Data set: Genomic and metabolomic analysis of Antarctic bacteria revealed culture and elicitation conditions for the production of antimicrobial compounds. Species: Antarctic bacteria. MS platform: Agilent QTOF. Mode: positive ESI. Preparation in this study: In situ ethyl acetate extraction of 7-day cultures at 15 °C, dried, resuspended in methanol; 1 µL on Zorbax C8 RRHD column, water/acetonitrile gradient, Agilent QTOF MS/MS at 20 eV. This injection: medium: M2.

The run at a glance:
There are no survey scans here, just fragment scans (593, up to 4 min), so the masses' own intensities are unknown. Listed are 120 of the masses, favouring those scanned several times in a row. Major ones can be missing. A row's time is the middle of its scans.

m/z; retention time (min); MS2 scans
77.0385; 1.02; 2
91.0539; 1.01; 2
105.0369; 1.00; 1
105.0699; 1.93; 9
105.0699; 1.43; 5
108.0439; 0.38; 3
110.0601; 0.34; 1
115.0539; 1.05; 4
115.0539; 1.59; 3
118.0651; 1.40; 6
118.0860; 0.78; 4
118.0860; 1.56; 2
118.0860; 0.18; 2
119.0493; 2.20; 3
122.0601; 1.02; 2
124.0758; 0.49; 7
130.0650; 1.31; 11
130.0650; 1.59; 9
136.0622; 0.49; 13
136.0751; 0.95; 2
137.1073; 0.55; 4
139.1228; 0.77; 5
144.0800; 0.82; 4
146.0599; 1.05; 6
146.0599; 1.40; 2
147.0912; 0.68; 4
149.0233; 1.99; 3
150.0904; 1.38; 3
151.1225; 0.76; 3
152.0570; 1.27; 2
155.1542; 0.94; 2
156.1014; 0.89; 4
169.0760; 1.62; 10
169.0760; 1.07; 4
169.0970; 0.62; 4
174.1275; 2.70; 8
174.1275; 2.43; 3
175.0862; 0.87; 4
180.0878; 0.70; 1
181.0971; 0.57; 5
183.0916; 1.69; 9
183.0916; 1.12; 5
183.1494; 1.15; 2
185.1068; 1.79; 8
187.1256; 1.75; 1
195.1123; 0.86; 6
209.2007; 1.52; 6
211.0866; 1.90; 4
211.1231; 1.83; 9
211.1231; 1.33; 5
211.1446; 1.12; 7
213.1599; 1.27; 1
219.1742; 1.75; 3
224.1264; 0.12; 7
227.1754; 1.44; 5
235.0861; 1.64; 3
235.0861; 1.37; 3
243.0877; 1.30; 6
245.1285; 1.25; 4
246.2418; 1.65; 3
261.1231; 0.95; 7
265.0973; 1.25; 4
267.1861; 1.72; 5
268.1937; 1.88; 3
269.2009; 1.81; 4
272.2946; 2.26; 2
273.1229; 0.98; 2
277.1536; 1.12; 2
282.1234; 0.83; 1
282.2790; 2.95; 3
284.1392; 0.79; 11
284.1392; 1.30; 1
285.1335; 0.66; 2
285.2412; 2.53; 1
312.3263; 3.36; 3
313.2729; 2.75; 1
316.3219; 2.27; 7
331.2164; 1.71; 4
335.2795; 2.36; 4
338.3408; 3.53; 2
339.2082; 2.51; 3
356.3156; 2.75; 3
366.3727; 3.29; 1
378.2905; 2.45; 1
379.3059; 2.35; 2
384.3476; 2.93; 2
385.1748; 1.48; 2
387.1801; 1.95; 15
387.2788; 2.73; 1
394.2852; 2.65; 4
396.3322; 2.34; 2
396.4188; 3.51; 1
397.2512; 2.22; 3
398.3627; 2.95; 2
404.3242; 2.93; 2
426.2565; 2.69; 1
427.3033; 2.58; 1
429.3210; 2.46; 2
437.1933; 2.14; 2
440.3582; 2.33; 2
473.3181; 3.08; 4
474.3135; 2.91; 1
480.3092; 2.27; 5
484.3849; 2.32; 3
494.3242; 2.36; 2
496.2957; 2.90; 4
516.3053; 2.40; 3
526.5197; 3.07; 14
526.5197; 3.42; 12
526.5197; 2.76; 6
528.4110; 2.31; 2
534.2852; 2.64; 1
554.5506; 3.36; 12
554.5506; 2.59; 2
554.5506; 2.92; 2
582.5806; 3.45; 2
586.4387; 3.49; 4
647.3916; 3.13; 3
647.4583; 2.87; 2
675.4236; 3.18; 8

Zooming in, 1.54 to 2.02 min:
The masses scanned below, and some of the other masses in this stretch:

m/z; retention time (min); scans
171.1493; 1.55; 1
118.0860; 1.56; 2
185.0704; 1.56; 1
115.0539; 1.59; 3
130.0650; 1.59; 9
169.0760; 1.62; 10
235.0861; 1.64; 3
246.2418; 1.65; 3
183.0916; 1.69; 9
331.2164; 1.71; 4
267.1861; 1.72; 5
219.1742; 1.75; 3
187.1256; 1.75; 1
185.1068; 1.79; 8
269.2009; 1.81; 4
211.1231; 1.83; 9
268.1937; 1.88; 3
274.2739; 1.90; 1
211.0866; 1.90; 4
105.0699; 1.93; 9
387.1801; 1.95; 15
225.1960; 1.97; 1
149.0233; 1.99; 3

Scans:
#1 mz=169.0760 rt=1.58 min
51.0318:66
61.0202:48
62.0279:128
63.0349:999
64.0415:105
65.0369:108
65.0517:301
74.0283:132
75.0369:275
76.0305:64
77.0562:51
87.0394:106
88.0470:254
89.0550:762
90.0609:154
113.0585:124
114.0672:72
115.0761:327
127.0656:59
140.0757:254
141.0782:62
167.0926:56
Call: The ion is C11H9N2+. A better scan would help confirm this. Much of the strong signal is not assigned to this ion.

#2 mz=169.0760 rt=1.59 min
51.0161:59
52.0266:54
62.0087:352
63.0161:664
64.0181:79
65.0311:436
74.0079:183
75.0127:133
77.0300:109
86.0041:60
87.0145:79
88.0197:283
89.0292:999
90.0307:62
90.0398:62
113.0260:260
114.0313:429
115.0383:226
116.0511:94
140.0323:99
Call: The ion is C11H9N2+. A better scan would help confirm this. Much of the strong signal is not assigned to this ion.

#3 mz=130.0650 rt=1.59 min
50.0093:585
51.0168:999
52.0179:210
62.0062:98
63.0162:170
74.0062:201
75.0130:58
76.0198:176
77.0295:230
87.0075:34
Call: Tentative composition C9H8N+. Much of the strong signal is not assigned to this ion.

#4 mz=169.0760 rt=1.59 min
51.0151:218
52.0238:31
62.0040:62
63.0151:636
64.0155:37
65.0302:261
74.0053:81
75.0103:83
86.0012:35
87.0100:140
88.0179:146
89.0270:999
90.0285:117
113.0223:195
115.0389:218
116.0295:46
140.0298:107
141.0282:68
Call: The ion is C11H9N2+. A better scan would help confirm this. Much of the strong signal is not assigned to this ion.

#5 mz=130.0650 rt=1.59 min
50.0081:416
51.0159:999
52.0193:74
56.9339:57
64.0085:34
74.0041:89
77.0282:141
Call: Tentative composition C9H8N+. Much of the strong signal is not assigned to this ion.

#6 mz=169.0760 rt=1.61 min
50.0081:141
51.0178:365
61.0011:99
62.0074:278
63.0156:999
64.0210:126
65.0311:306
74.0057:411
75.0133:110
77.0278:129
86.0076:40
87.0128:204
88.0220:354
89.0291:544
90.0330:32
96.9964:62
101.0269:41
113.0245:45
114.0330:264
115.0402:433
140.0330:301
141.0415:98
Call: The ion is C11H9N2+. A better scan would help confirm this. Much of the strong signal is not assigned to this ion.

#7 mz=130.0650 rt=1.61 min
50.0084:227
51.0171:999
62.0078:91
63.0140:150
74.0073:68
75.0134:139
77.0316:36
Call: Tentative composition C9H8N+. Much of the strong signal is not assigned to this ion.

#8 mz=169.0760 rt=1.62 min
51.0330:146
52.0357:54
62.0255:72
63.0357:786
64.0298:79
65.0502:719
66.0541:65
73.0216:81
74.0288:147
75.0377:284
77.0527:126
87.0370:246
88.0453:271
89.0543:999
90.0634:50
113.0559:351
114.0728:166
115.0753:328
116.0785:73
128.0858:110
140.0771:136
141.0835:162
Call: The ion is C11H9N2+. A better scan would help confirm this. Much of the strong signal is not assigned to this ion.

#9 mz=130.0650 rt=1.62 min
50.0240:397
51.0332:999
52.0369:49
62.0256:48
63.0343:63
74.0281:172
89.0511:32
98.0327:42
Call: The ion is C9H8N+. A better scan would help confirm this. Much of the strong signal is not assigned to this ion.

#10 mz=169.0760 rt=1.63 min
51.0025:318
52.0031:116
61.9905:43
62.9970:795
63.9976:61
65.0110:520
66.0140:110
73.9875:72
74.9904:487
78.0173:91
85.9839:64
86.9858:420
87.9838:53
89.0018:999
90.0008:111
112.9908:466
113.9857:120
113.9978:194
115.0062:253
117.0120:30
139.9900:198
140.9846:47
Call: The ion is C11H9N2+. A better scan would help confirm this. Much of the strong signal is not assigned to this ion.

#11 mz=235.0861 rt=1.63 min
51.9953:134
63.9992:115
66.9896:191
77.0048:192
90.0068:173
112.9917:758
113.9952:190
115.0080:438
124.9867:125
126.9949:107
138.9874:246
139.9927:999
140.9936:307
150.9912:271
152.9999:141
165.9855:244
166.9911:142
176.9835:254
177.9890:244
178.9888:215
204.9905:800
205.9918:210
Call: The ion is C15H11N2O+. A better scan would help confirm this. Much of the strong signal is not assigned to this ion.

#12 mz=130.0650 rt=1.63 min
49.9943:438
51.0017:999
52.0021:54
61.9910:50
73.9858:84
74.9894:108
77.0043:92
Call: Tentative composition C9H8N+. Much of the strong signal is not assigned to this ion.

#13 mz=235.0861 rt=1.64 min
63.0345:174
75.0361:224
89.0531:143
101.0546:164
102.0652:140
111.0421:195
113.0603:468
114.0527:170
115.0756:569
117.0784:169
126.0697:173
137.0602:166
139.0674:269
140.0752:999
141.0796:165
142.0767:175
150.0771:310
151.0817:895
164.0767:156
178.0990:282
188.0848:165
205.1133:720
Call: The ion is C15H11N2O+. A better scan would help confirm this. Much of the strong signal is not assigned to this ion.

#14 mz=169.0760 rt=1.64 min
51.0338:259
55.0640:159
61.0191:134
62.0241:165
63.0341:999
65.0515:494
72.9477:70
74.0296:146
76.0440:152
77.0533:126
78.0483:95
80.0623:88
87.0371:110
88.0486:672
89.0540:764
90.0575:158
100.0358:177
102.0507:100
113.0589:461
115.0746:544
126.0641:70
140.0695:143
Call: The ion is C11H9N2+. A better scan would help confirm this. Much of the strong signal is not assigned to this ion.

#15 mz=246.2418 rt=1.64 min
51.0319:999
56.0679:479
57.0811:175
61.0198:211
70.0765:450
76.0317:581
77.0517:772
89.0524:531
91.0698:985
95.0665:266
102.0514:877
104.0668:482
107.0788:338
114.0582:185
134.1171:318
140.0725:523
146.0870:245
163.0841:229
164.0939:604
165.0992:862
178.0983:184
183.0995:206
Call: The ion is C14H32NO2+. A better scan would help confirm this. Much of the strong signal is not assigned to this ion.

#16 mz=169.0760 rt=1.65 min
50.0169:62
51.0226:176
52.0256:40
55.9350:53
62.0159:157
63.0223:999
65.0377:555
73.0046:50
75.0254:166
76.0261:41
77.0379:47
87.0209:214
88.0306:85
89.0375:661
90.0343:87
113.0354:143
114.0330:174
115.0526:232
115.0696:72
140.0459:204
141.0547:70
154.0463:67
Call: [M+H]+ of C11H8N2; best candidate, uncertain: Norharman, c1ccc2c(c1)[nH]c1cnccc12.
Fragment ions:
  m/z 115.0526 C9H7+ (loss of C2H2N2)
  m/z 90.0343 C6H4N+ (loss of C5H5N)
  m/z 89.0375 C7H5+ (loss of C4H4N2)
  m/z 77.0379 C6H5+ (loss of C5H4N2)
  m/z 65.0377 C5H5+
  m/z 63.0223 C5H3+
  m/z 51.0226 C4H3+
Chance of each structure for C11H8N2 [M+H]+:
  Norharman, c1ccc2c(c1)[nH]c1cnccc12: 52%
  C1=Cc2c[nH]c3cccc(c23)C=N1: 4%
  something else: 44%

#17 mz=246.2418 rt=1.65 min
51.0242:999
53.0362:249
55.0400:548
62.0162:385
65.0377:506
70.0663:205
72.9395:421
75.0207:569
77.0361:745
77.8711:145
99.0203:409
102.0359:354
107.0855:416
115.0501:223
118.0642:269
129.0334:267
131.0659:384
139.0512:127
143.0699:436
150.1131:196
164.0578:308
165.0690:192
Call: The ion is C14H32NO2+. A better scan would help confirm this. Much of the strong signal is not assigned to this ion.

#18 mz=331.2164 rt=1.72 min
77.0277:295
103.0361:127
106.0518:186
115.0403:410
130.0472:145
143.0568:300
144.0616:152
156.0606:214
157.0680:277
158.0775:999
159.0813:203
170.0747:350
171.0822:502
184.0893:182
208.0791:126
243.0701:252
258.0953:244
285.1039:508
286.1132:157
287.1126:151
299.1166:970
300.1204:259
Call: Tentative composition C23H27N2+. A better scan would help confirm this. Much of the strong signal is not assigned to this ion.

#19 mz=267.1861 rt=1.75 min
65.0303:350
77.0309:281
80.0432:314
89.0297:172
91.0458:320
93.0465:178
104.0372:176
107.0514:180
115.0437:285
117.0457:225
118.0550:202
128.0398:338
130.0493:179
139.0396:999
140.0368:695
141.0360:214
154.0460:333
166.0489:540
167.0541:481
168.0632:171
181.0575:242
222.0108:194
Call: Tentative composition C18H23N2+. A better scan would help confirm this. Much of the strong signal is not assigned to this ion.

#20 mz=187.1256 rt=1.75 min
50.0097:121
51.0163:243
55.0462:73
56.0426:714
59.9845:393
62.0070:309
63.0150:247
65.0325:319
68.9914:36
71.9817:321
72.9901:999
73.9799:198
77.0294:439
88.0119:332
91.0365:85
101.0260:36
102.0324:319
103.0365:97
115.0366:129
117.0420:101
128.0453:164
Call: Tentative composition C9H19N2S+. A better scan would help confirm this. Much of the strong signal is not assigned to this ion.

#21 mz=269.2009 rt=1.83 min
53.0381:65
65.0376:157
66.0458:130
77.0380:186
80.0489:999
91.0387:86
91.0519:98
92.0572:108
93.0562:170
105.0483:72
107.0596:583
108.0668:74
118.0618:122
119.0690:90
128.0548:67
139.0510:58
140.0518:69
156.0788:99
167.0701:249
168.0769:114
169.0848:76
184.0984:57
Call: [M+H]+ of C18H24N2, probably 6PPD, CC(C)CC(C)Nc1ccc(Nc2ccccc2)cc1. Class: Organonitrogen compounds.
Fragment ions:
  m/z 156.0788 C11H10N+
  m/z 107.0596 C6H7N2+
  m/z 80.0489 C5H6N+
  m/z 77.0380 C6H5+ phenyl
  m/z 65.0376 C5H5+
  m/z 53.0381 C4H5+
Chance of each structure for C18H24N2 [M+H]+:
  6PPD, CC(C)CC(C)Nc1ccc(Nc2ccccc2)cc1: 86%
  4-N-hexan-2-yl-1-N-phenylbenzene-1,4-diamine, CCCCC(C)Nc1ccc(Nc2ccccc2)cc1: 4%
  something else: 10%

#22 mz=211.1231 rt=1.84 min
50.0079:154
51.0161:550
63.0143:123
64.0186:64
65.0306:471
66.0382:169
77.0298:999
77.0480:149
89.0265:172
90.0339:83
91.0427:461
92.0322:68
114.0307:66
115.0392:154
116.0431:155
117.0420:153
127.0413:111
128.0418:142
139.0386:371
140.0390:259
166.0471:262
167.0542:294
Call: Tentative composition C14H15N2+. A better scan would help confirm this. Much of the strong signal is not assigned to this ion.

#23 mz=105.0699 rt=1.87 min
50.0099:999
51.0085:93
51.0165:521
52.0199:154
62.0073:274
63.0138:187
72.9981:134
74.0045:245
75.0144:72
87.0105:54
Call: The ion is C8H9+. Much of the strong signal is not assigned to this ion.

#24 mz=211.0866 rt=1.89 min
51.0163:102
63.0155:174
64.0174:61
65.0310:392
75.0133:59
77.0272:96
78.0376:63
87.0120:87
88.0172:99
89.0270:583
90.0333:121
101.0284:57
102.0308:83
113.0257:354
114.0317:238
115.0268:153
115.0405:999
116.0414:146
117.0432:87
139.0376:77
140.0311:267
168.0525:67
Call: C13H11N2O+; most likely C13H10N2O as [M+H]+. No structure assigned. A better scan would help confirm this.

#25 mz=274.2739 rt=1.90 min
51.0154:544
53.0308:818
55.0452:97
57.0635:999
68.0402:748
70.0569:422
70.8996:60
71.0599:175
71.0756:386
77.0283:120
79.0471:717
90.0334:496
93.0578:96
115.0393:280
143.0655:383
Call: Tentative composition C16H36NO2+. A better scan would help confirm this. Much of the strong signal is not assigned to this ion.

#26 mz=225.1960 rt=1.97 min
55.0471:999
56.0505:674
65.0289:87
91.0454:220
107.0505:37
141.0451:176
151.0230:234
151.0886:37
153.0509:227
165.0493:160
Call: Tentative composition C13H25N2O+. A better scan would help confirm this. Much of the strong signal is not assigned to this ion.

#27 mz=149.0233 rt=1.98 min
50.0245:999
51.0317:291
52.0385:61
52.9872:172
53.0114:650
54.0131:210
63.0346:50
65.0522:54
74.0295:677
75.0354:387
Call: Tentative composition C8H5O3+. Much of the strong signal is not assigned to this ion.

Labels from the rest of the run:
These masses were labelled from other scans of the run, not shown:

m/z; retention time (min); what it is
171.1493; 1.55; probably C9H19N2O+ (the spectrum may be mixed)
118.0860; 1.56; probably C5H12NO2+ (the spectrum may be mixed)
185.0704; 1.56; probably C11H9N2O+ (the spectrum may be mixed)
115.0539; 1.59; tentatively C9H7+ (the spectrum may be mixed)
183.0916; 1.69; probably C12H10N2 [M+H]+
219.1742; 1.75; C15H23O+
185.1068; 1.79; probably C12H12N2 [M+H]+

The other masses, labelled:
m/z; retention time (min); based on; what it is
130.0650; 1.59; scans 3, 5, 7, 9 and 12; tentatively C9H8N+ (the spectrum may be mixed)
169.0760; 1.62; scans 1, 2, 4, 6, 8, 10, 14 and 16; tentatively Norharman, C11H8N2 [M+H]+
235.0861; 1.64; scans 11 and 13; probably C15H11N2O+ (the spectrum may be mixed)
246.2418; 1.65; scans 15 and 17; probably C14H32NO2+ (the spectrum may be mixed)
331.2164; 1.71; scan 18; tentatively C23H27N2+ (the spectrum may be mixed)
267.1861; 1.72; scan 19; tentatively C18H23N2+ (the spectrum may be mixed)
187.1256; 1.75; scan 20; tentatively C9H19N2S+ (the spectrum may be mixed)
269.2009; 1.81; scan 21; likely 6PPD, C18H24N2 [M+H]+, usually a lab contaminant
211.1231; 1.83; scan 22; tentatively C14H15N2+ (the spectrum may be mixed)
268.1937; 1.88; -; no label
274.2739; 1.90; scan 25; tentatively C16H36NO2+ (the spectrum may be mixed)
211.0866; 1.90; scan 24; probably C13H10N2O [M+H]+
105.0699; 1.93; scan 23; probably C8H9+ (the spectrum may be mixed)
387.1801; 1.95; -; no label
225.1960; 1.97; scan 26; tentatively C13H25N2O+ (the spectrum may be mixed)
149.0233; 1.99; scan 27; tentatively C8H5O3+ (the spectrum may be mixed)